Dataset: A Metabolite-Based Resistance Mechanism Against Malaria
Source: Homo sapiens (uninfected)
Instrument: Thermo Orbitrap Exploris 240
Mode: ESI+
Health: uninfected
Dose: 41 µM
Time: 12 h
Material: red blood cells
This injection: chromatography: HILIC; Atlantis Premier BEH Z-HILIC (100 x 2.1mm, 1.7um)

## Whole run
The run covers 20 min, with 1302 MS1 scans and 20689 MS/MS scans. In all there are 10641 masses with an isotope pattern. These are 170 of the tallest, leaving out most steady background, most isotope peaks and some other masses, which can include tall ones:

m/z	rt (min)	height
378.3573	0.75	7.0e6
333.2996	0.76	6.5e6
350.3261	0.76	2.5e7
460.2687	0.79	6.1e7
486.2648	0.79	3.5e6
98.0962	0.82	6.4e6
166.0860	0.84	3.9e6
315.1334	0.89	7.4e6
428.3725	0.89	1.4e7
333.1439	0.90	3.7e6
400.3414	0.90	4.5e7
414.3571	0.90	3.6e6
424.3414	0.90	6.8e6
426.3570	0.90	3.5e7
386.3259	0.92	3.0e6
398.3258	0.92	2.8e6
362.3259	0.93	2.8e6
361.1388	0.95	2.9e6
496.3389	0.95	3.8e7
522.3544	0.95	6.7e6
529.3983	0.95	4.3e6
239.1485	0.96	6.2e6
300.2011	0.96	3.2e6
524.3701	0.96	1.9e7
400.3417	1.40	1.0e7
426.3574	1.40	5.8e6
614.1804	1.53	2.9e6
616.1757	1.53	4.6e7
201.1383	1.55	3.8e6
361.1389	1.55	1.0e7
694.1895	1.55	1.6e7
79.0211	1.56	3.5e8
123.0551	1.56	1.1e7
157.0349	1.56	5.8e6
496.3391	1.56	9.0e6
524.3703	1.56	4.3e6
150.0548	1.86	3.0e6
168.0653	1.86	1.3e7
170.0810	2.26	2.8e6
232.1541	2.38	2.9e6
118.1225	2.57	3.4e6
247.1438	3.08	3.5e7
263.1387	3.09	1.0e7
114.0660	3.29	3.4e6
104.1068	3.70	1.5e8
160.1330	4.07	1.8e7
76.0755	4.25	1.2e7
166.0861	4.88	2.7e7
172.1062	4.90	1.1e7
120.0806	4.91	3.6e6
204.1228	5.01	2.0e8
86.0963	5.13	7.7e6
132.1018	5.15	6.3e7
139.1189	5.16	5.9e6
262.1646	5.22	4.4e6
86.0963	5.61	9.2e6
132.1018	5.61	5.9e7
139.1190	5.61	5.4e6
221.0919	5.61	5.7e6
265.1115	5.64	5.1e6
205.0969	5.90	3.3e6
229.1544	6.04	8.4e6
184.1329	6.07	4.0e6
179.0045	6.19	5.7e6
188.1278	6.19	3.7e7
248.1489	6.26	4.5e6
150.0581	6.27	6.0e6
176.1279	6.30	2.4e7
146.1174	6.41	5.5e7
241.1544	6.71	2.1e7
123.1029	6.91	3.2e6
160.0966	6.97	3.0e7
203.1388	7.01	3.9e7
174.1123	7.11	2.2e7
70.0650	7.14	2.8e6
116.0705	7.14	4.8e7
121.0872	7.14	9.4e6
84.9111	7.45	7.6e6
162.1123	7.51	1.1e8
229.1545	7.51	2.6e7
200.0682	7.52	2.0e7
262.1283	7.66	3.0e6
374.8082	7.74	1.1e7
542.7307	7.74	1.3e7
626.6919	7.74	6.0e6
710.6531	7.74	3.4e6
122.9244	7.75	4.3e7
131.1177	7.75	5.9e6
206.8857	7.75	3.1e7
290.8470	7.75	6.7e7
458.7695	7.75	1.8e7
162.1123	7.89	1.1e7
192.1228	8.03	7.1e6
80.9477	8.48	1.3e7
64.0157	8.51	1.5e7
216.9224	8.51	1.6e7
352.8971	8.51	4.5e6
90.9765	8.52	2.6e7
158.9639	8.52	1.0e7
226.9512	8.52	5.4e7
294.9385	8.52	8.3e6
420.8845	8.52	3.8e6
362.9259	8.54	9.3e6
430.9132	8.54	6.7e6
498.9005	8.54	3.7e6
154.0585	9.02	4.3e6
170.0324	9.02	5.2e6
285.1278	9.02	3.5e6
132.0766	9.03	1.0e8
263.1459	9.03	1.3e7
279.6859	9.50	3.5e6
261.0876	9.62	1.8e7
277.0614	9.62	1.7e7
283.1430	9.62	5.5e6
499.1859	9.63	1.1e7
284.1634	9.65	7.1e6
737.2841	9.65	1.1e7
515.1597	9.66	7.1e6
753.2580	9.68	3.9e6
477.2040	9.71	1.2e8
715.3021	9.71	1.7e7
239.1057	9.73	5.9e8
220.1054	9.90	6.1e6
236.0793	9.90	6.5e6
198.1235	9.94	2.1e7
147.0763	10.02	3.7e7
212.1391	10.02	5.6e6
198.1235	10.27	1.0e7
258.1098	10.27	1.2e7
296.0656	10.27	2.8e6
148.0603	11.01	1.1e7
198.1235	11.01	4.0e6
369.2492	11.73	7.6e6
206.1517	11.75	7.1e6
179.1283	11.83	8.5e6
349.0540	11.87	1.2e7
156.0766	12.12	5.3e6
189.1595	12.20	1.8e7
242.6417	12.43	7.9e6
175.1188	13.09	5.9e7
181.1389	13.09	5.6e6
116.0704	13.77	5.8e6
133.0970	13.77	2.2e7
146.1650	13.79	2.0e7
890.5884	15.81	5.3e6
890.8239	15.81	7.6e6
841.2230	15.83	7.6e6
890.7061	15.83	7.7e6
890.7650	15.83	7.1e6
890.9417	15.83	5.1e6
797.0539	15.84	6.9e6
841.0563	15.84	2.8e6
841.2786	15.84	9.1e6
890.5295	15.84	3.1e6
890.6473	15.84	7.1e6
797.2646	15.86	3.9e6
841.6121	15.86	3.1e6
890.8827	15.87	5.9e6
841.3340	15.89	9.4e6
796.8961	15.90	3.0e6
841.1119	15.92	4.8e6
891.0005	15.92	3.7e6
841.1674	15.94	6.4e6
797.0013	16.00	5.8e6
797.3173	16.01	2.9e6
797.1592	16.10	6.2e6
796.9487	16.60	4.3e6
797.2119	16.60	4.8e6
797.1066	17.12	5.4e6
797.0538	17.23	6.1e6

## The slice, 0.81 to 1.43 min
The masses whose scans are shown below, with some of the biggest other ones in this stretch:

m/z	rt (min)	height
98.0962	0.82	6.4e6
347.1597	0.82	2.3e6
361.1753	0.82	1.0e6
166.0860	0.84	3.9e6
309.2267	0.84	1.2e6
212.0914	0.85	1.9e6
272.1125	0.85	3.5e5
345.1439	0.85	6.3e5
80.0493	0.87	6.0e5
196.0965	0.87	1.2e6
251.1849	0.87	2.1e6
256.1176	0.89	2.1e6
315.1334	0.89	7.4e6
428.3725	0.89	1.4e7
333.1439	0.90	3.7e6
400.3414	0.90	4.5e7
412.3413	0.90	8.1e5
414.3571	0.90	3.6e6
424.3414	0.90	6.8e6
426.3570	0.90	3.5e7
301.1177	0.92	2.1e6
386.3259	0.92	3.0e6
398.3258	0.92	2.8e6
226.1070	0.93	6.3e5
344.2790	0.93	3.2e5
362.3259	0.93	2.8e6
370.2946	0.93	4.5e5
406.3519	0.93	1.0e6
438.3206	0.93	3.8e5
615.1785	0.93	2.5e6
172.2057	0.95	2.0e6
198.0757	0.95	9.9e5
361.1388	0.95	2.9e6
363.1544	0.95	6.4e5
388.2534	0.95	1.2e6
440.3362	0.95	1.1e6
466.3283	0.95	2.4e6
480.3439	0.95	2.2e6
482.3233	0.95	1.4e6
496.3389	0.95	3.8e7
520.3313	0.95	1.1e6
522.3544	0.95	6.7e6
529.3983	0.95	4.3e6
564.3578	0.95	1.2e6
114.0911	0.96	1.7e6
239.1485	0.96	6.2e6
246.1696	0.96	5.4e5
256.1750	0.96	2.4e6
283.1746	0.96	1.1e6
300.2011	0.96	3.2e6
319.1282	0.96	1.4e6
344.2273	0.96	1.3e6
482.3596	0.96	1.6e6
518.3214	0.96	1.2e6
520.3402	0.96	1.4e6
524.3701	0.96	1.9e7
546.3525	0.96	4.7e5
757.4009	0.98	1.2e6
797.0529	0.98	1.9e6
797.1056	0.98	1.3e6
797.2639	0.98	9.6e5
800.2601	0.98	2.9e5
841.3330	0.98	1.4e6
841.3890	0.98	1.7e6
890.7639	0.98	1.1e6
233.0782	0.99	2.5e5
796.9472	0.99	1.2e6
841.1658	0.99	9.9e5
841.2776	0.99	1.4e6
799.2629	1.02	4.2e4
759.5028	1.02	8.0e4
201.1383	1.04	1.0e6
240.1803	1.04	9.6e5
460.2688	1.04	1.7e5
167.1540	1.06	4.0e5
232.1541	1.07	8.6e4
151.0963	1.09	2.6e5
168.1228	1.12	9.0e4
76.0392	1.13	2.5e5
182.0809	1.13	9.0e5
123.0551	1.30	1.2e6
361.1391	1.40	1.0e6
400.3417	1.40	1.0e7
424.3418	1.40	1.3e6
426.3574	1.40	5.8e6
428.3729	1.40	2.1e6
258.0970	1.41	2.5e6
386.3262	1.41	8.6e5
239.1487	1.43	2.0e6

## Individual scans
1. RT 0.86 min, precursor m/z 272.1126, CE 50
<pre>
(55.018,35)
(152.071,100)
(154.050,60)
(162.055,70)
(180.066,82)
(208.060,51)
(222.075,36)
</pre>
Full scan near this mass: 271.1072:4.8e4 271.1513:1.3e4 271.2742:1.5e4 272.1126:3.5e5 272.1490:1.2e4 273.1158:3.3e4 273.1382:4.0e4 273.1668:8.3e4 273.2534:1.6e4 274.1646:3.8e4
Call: Ion C12H18NO6+, likely [M+H]+ of C12H17NO6; structure open.
Assigned peaks:
- 208.060: C10H10NO4+
- 180.066: C9H10NO3+ loss of C3H8O3
- 162.055: C9H8NO2+
- 154.050: C7H8NO3+ loss of C5H10O3
- 152.071: C8H10NO2+ loss of C4H8O4
- 55.018: C3H3O+

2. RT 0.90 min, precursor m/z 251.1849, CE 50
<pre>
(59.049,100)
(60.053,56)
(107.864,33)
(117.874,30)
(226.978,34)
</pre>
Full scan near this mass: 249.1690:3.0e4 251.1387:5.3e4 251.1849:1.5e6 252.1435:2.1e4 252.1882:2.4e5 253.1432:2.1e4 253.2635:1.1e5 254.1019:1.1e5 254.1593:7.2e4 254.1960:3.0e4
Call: [M+H]+ of C12H26O5, probably Tetrapropylene glycol, CC(O)COC(C)COC(C)COC(C)CO. Much of the strong signal is not assigned to this ion.

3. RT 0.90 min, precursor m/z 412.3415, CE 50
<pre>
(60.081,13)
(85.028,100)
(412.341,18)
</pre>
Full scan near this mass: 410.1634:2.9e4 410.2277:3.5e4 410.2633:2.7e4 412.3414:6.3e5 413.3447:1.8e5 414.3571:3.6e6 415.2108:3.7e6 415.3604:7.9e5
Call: Level 3: CAR 17:1 | C24H45NO4 | [M+H]+.
Assigned peaks:
- 412.341: C24H46NO4+ precursor
- 85.028: C4H5O2+
- 60.081: C3H10N+

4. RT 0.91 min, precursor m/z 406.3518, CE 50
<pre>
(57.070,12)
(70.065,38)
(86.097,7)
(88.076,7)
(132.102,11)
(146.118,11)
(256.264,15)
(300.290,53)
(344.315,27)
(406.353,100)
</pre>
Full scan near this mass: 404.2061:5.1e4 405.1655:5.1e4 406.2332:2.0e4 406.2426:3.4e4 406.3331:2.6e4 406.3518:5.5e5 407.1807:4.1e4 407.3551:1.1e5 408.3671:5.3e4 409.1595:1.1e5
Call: The ion is C22H48NO5+. Class: Organonitrogen compounds.
Assigned peaks:
- 406.353: C22H48NO5+ precursor
- 344.315: C20H42NO3+ loss of C2H6O2
- 300.290: C18H38NO2+ loss of C4H10O3
- 256.264: C16H34NO+ loss of C6H14O4
- 146.118: C7H16NO2+
- 132.102: C6H14NO2+
- 88.076: C4H10NO+
- 86.097: C5H12N+
- 70.065: C4H8N+
- 57.070: C4H9+

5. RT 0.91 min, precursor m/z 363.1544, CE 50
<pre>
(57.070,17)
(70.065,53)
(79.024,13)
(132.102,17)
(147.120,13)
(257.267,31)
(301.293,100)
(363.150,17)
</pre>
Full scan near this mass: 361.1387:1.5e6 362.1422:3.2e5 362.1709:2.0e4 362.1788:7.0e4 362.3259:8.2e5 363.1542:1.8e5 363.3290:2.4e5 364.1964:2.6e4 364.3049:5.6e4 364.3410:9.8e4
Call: Ion formula probably C18H23N2O6+. Another ion of the same compound would help confirm this. The spectrum may be mixed.

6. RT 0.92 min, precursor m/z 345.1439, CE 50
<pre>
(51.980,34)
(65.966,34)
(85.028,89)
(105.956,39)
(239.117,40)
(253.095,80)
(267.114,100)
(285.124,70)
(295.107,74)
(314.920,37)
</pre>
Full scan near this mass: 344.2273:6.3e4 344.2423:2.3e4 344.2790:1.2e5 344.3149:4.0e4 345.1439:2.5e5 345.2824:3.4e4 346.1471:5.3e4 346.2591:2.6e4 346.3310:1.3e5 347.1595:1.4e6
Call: Ion formula probably C18H21N2O5+.
Assigned peaks:
- 295.107: C17H15N2O3+
- 285.124: C16H17N2O3+ loss of C2H4O2
- 267.114: C16H15N2O2+ loss of C2H6O3
- 239.117: C15H15N2O+ loss of C3H6O4
- 85.028: C4H5O2+
Structure candidates for C18H20N2O5 [M+H]+, most likely first:
- 0.14 COC(=O)CCC1(CC(=O)O)CCCn2c1nc1ccccc1c2=O (in silico)
- 0.86 not listed

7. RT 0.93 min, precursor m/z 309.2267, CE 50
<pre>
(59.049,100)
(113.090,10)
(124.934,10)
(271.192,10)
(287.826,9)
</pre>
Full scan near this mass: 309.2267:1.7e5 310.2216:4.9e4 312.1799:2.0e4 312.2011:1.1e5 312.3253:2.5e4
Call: [M+H]+ of C15H32O6; a weak lead is PPG (5), CC(O)COC(C)COC(C)COC(C)COC(C)CO or something close to it.
Assigned peaks:
- 59.049: C3H7O+
Structure candidates for C15H32O6 [M+H]+, most likely first:
- 0.48 PPG (5), CC(O)COC(C)COC(C)COC(C)COC(C)CO
- 0.52 not listed

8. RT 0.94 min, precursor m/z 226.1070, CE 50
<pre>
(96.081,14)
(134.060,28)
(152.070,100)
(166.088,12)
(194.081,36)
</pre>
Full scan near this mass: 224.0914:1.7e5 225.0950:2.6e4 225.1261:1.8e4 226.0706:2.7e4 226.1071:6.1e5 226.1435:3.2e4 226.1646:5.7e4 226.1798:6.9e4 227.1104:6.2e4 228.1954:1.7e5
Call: The ion is C11H16NO4+.
Assigned peaks:
- 194.081: C10H12NO3+ loss of CH4O
- 152.070: C8H10NO2+ loss of C3H6O2
- 134.060: C8H8NO+ loss of C3H8O3
- 96.081: C6H10N+ loss of C5H6O4

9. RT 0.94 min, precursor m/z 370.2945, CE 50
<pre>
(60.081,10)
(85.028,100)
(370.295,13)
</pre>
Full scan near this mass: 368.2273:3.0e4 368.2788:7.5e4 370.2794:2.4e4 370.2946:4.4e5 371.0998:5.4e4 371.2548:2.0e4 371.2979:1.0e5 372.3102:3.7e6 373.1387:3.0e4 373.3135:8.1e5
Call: The ion is C21H40NO4+. Class: Fatty Acyls.
Assigned peaks:
- 370.295: C21H40NO4+ precursor
- 85.028: C4H5O2+
- 60.081: C3H10N+

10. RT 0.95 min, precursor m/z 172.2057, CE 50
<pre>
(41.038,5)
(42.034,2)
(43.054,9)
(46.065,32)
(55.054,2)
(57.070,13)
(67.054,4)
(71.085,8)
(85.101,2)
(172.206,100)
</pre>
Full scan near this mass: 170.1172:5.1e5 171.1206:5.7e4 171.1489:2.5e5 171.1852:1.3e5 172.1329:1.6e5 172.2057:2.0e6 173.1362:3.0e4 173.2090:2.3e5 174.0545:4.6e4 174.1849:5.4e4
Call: Ion C11H26N+, likely [M+H]+ of C11H25N; structure open. Class: Organonitrogen compounds.
Assigned peaks:
- 172.206: C11H26N+ precursor
- 85.101: C6H13+ loss of C5H13N
- 71.085: C5H11+ loss of C6H15N
- 57.070: C4H9+ loss of C7H17N
- 55.054: C4H7+
- 46.065: C2H8N+ loss of C9H18
- 43.054: C3H7+ loss of C8H19N
- 41.038: C3H5+
Structure candidates for C11H25N [M+H]+, most likely first:
- 0.46 N,N-dimethylnonan-1-amine, CCCCCCCCCN(C)C
- 0.54 not listed

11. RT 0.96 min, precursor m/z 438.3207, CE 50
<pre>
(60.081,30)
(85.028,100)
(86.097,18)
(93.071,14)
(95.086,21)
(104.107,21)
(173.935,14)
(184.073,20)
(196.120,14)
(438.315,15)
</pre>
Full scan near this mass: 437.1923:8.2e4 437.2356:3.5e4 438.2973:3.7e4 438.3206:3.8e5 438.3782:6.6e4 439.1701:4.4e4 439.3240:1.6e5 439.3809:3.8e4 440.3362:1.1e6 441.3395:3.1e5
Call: [M+H]+ of CAR 18:3;O, C25H43NO5 (rule-based lipid annotation).
Assigned peaks:
- 104.107: C5H14NO+
- 95.086: C7H11+
- 93.071: C7H9+
- 86.097: C5H12N+
- 85.028: C4H5O2+
- 60.081: C3H10N+

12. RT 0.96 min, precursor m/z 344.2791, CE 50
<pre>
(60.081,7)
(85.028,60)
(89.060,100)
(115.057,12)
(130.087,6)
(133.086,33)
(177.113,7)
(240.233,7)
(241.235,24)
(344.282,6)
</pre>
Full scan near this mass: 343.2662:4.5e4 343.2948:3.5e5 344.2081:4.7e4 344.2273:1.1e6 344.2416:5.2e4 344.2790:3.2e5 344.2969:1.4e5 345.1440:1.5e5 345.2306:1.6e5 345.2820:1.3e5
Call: Ion formula probably C19H38NO4+. Class: Fatty Acyls. The spectrum may be mixed.
Assigned peaks:
- 344.282: C19H38NO4+ precursor
- 240.233: C15H30NO+ loss of C4H8O3
- 130.087: C6H12NO2+
- 85.028: C4H5O2+
- 60.081: C3H10N+

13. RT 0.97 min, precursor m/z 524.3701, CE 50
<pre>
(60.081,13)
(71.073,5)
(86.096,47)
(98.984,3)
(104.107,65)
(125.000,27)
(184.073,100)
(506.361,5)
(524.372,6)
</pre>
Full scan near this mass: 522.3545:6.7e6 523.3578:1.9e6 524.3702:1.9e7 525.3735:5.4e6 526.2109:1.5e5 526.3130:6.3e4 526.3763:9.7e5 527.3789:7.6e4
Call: LPC 18:0, C26H54NO7P, [M+H]+; lysophosphatidylcholine by its class-specific fragments. The spectrum gives chain length, not branching or attachment site.
Assigned peaks:
- 524.372: C26H55NO7P+ precursor
- 506.361: C26H53NO6P+ loss of H2O
- 184.073: C5H15NO4P+
- 125.000: C2H6O4P+
- 104.107: C5H14NO+
- 86.096: C5H12N+
- 60.081: C3H10N+

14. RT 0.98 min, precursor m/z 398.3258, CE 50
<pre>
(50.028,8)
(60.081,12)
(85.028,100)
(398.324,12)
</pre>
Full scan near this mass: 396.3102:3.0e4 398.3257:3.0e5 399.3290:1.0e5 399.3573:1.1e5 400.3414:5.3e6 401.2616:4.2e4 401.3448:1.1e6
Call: Ion formula probably C23H44NO4+. Class: Fatty Acyls.
Assigned peaks:
- 398.324: C23H44NO4+ precursor
- 85.028: C4H5O2+
- 60.081: C3H10N+

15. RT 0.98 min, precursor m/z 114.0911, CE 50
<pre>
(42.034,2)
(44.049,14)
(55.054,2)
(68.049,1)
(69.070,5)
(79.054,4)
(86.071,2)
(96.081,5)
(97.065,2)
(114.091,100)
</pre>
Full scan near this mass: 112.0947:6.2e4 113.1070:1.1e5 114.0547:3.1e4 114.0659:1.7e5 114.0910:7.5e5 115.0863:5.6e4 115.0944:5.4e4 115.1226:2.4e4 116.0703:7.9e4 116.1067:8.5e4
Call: [M+H]+ of C6H11NO, probably Caprolactam, OC1=NCCCCC1. Class: Lactams.
Assigned peaks:
- 114.091: C6H12NO+ precursor
- 97.065: C6H9O+ loss of NH3
- 96.081: C6H10N+ loss of H2O
- 79.054: C6H7+ loss of H2O + NH3
- 69.070: C5H9+ loss of CH3NO
- 68.049: C4H6N+ loss of C2H6O
- 55.054: C4H7+ loss of C2H5NO
- 44.049: C2H6N+ loss of C4H6O
- 42.034: C2H4N+ loss of C4H8O
Structure candidates for C6H11NO [M+H]+, most likely first:
- 0.79 Caprolactam, OC1=NCCCCC1
- 0.09 Cyclohexanone oxime, ON=C1CCCCC1
- 0.12 not listed

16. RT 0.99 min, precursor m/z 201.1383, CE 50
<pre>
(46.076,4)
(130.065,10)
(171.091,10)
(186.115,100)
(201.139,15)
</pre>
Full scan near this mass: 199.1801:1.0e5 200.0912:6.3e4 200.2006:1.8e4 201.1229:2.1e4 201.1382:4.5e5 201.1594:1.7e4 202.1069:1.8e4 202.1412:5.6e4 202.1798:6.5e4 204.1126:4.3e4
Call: Ion C13H17N2+, likely [M+H]+ of C13H16N2; structure open.
Assigned peaks:
- 201.139: C13H17N2+ precursor
- 186.115: C12H14N2+•
- 171.091: C11H11N2+ loss of C2H6
- 130.065: C9H8N+ loss of C4H9N

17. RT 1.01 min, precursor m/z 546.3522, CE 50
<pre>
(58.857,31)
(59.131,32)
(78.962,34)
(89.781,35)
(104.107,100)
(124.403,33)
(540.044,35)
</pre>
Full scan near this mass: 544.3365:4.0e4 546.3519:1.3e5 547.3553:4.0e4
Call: Appears at about the same time as scan 13, and together they fit one molecule, C26H54NO7P, as [M+H]+ there and [M+Na]+ here. A weak lead: LPC 18:0, C26H54NO7P, [M+Na]+. Much of the strong signal is not assigned to this ion.

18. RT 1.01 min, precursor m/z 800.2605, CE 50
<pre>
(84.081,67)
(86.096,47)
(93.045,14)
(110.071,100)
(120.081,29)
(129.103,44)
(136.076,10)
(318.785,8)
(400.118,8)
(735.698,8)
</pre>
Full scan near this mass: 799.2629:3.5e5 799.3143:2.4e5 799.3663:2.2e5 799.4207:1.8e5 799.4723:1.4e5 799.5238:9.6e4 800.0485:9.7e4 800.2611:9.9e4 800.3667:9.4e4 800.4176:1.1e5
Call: Low-mass fragments fit 129.103 C6H13N2O+, 120.081 C8H10N+, 110.071 C5H8N3+, 93.045 C5H5N2+, 86.096 C5H12N+, 84.081 C5H10N+. The spectrum may be mixed.

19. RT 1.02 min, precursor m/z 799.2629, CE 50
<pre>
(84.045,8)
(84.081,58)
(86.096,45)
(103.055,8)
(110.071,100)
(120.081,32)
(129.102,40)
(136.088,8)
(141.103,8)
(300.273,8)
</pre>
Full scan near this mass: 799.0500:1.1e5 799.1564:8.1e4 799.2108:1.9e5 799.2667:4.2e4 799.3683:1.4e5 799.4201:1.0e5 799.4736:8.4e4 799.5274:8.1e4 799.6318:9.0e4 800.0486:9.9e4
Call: Low-mass fragments fit 129.102 C6H13N2O+, 120.081 C8H10N+, 110.071 C5H8N3+, 86.096 C5H12N+, 84.081 C5H10N+, 84.045 C4H6NO+. The spectrum may be mixed.

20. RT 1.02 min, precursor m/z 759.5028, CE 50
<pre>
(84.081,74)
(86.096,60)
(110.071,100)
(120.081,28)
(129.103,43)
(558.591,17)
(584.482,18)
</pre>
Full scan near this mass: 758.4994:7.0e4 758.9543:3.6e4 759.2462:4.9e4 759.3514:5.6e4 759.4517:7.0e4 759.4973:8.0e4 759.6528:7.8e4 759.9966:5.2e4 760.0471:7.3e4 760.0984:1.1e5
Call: Low-mass fragments fit 120.081 C8H10N+, 110.071 C5H8N3+, 86.096 C5H12N+, 84.081 C5H10N+. The spectrum may be mixed.

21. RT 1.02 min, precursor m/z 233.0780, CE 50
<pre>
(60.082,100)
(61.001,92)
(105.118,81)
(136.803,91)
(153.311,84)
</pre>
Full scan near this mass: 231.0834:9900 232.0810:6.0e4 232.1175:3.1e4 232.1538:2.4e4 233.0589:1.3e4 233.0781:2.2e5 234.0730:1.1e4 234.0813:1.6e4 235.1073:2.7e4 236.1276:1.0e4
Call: The ion is C11H14NaO4+. Another ion of the same compound would help confirm this. Much of the strong signal is not assigned to this ion.

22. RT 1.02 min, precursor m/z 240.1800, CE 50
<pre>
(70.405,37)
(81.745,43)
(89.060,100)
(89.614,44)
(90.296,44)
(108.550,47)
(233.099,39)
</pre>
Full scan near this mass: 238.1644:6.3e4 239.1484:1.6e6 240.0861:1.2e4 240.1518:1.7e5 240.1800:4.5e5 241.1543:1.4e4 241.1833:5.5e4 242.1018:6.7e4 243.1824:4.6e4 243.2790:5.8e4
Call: The ion is C10H26NO5+. A better scan would help confirm this. Much of the strong signal is not assigned to this ion.

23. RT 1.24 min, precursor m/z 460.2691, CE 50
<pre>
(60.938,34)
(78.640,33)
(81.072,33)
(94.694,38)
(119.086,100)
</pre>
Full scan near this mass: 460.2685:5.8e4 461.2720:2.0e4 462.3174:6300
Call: The ion is C26H38NO6+. A better scan would help confirm this. Much of the strong signal is not assigned to this ion.

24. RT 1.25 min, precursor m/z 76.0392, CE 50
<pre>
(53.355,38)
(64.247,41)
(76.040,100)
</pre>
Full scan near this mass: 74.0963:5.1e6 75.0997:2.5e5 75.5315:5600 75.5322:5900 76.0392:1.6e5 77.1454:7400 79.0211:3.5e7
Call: Ion formula probably C2H6NO2+. A better scan would help confirm this.

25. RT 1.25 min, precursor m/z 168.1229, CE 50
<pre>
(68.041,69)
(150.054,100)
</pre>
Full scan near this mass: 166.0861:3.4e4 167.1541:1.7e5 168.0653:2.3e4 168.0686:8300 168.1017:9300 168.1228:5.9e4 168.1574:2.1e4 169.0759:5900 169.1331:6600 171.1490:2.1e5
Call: Ion formula probably C6H18NO4+. A better scan would help confirm this. Much of the strong signal is not assigned to this ion. The spectrum may be mixed.

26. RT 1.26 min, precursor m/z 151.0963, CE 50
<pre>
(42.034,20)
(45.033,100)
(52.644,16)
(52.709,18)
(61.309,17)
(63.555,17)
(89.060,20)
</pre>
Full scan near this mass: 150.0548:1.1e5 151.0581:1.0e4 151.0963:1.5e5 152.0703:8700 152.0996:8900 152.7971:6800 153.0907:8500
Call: Tentatively Triethylene glycol, OCCOCCOCCO (C6H14O4, [M+H]+). Class: Organooxygen compounds.
Assigned peaks:
- 89.060: C4H9O2+ loss of C2H6O2
- 45.033: C2H5O+ loss of C4H10O3
Structure candidates for C6H14O4 [M+H]+, most likely first:
- 0.55 Triethylene glycol, OCCOCCOCCO
- 0.45 not listed

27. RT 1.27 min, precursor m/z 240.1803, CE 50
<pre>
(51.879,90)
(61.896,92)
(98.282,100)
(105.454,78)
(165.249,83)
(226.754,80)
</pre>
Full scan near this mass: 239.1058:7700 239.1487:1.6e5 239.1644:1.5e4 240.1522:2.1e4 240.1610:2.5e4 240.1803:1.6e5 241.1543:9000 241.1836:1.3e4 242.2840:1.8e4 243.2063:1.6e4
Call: The ion is C10H26NO5+. A better scan would help confirm this. Much of the strong signal is not assigned to this ion.

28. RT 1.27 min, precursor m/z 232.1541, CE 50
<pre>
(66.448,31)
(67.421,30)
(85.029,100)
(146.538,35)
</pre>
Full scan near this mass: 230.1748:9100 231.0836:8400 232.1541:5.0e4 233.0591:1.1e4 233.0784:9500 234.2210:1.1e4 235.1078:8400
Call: The ion is C11H22NO4+. A better scan would help confirm this.
Assigned peaks:
- 85.029: C4H5O2+ loss of C7H17NO2

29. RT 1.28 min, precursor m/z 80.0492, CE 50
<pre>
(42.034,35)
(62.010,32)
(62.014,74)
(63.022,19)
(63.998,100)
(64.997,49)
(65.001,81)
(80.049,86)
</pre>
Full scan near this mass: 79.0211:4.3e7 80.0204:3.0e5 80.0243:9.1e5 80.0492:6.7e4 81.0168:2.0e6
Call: Ion formula probably C5H6N+. Possibly formed in the source. The spectrum may be mixed.

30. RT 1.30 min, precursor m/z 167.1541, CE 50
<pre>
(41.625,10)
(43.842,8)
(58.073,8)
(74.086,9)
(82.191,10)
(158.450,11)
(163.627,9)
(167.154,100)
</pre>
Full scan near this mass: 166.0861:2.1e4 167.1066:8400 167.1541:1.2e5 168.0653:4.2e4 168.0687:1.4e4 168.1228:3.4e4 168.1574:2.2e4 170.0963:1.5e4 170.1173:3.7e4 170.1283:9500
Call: Ion formula probably C10H19N2+. A better scan would help confirm this.

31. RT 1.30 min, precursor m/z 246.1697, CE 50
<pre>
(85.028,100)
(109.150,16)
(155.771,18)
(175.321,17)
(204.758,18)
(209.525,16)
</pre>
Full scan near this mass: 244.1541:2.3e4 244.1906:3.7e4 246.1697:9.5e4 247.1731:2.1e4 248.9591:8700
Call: The ion is C12H24NO4+.
Assigned peaks:
- 85.028: C4H5O2+ loss of C8H19NO2

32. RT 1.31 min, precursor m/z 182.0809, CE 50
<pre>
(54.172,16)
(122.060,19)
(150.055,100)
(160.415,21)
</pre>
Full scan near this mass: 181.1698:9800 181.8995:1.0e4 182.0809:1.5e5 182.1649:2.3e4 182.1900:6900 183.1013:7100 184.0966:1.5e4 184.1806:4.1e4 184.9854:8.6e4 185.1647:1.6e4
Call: Ion C9H12NO3+, likely [M+H]+ of C9H11NO3; structure open.
Assigned peaks:
- 150.055: C8H8NO2+ loss of CH4O
- 122.060: C7H8NO+ loss of C2H4O2

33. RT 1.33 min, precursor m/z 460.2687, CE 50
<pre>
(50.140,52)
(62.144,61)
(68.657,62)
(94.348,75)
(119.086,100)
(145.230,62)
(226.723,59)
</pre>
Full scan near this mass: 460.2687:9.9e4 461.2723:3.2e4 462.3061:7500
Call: The ion is C26H38NO6+. A better scan would help confirm this. Much of the strong signal is not assigned to this ion.

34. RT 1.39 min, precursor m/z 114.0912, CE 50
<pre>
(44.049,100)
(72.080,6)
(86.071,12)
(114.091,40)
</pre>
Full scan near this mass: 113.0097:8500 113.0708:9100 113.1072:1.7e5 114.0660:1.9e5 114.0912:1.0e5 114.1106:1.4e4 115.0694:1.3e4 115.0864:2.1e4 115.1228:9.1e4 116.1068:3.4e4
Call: The ion is C6H12NO+.
Assigned peaks:
- 114.091: C6H12NO+ precursor
- 72.080: C4H10N+ loss of C2H2O
- 44.049: C2H6N+ loss of C4H6O

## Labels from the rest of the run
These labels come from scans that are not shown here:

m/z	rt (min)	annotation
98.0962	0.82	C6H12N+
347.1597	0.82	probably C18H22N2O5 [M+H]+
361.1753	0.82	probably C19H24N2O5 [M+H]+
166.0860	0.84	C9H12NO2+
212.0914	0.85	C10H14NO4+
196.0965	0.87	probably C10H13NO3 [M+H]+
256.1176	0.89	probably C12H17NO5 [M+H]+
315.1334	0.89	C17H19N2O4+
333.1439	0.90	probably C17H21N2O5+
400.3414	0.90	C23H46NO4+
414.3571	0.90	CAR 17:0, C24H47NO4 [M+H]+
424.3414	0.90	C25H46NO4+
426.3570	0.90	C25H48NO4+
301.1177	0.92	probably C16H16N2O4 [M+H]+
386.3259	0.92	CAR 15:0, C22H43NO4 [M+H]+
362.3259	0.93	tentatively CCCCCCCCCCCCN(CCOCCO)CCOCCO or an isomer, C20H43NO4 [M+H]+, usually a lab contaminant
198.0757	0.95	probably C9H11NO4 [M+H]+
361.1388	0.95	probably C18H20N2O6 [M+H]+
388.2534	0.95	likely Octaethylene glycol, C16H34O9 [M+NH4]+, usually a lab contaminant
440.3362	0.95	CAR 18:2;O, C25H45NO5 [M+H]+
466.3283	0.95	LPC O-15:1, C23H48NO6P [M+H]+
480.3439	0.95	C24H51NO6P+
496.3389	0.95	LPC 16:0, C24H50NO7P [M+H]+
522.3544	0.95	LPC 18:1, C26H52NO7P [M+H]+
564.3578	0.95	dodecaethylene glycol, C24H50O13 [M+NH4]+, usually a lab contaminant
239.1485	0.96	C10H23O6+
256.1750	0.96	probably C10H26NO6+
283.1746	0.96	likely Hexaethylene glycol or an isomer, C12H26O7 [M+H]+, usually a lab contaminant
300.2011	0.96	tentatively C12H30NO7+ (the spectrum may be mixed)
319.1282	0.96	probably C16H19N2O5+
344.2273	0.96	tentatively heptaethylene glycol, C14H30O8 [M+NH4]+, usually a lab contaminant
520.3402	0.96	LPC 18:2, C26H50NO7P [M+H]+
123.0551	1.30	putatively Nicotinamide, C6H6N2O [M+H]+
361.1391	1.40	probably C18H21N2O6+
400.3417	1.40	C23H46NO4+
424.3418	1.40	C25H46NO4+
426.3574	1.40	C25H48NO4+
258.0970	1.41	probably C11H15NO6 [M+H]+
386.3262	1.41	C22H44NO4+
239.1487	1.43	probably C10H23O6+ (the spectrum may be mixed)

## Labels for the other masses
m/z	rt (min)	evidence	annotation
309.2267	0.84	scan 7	tentatively PPG (5) or an isomer, C15H32O6 [M+H]+, usually a lab contaminant
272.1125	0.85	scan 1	probably C12H17NO6 [M+H]+
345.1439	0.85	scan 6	tentatively C18H21N2O5+
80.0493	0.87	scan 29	tentatively C5H6N+ (the spectrum may be mixed)
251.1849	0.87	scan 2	likely Tetrapropylene glycol, C12H26O5 [M+H]+ (the spectrum may be mixed), usually a lab contaminant
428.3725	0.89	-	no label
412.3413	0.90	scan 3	CAR 17:1, C24H45NO4 [M+H]+
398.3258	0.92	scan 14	tentatively C23H44NO4+
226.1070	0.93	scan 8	C11H16NO4+
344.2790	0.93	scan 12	tentatively C19H38NO4+ (the spectrum may be mixed)
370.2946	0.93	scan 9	C21H40NO4+
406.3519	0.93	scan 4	C22H48NO5+
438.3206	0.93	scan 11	CAR 18:3;O, C25H43NO5 [M+H]+
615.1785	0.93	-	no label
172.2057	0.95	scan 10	probably C11H25N [M+H]+
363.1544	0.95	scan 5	tentatively C18H23N2O6+ (the spectrum may be mixed)
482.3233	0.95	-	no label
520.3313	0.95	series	likely an ethoxylated polymer, in a series with steps of C2H4O
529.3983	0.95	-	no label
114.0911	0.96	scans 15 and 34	likely Caprolactam, C6H11NO [M+H]+, usually a lab contaminant
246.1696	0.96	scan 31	C12H24NO4+
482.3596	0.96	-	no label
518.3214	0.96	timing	probably [M+Na]+ of the molecule that gives 496.3389 (LPC 16:0)
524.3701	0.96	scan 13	LPC 18:0, C26H54NO7P [M+H]+
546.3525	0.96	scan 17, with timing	probably [M+Na]+ of the molecule that gives 524.3701 (LPC 18:0)
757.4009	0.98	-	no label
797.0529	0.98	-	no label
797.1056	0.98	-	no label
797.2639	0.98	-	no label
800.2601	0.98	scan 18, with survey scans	probably an isotope peak of 797.2639
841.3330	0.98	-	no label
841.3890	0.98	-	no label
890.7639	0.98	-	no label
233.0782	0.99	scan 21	probably C11H14NaO4+ (the spectrum may be mixed)
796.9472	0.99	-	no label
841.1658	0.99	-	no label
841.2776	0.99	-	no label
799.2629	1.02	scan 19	no label
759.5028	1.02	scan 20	no label
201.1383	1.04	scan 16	probably C13H16N2 [M+H]+
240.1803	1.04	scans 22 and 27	probably C10H26NO5+ (the spectrum may be mixed)
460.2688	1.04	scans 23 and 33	probably C26H38NO6+ (the spectrum may be mixed)
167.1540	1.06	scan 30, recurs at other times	tentatively C10H19N2+ (perhaps background, or a peak's tail)
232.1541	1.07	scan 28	probably C11H22NO4+
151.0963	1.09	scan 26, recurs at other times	tentatively Triethylene glycol, C6H14O4 [M+H]+, usually a lab contaminant (perhaps background, or a peak's tail)
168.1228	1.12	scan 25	tentatively C6H18NO4+ (the spectrum may be mixed)
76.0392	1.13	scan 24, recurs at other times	tentatively C2H6NO2+ (perhaps background, or a peak's tail)
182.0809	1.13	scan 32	probably C9H11NO3 [M+H]+
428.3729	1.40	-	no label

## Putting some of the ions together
- At 0.95 min, 2 masses probably come from one molecule, LPC 16:0 (C24H50NO7P): 496.3389 [M+H]+ and 518.3214 [M+Na]+.
- At 0.96 min, 2 masses probably come from one molecule, LPC 18:0 (C26H54NO7P): 524.3701 [M+H]+ and 546.3525 [M+Na]+.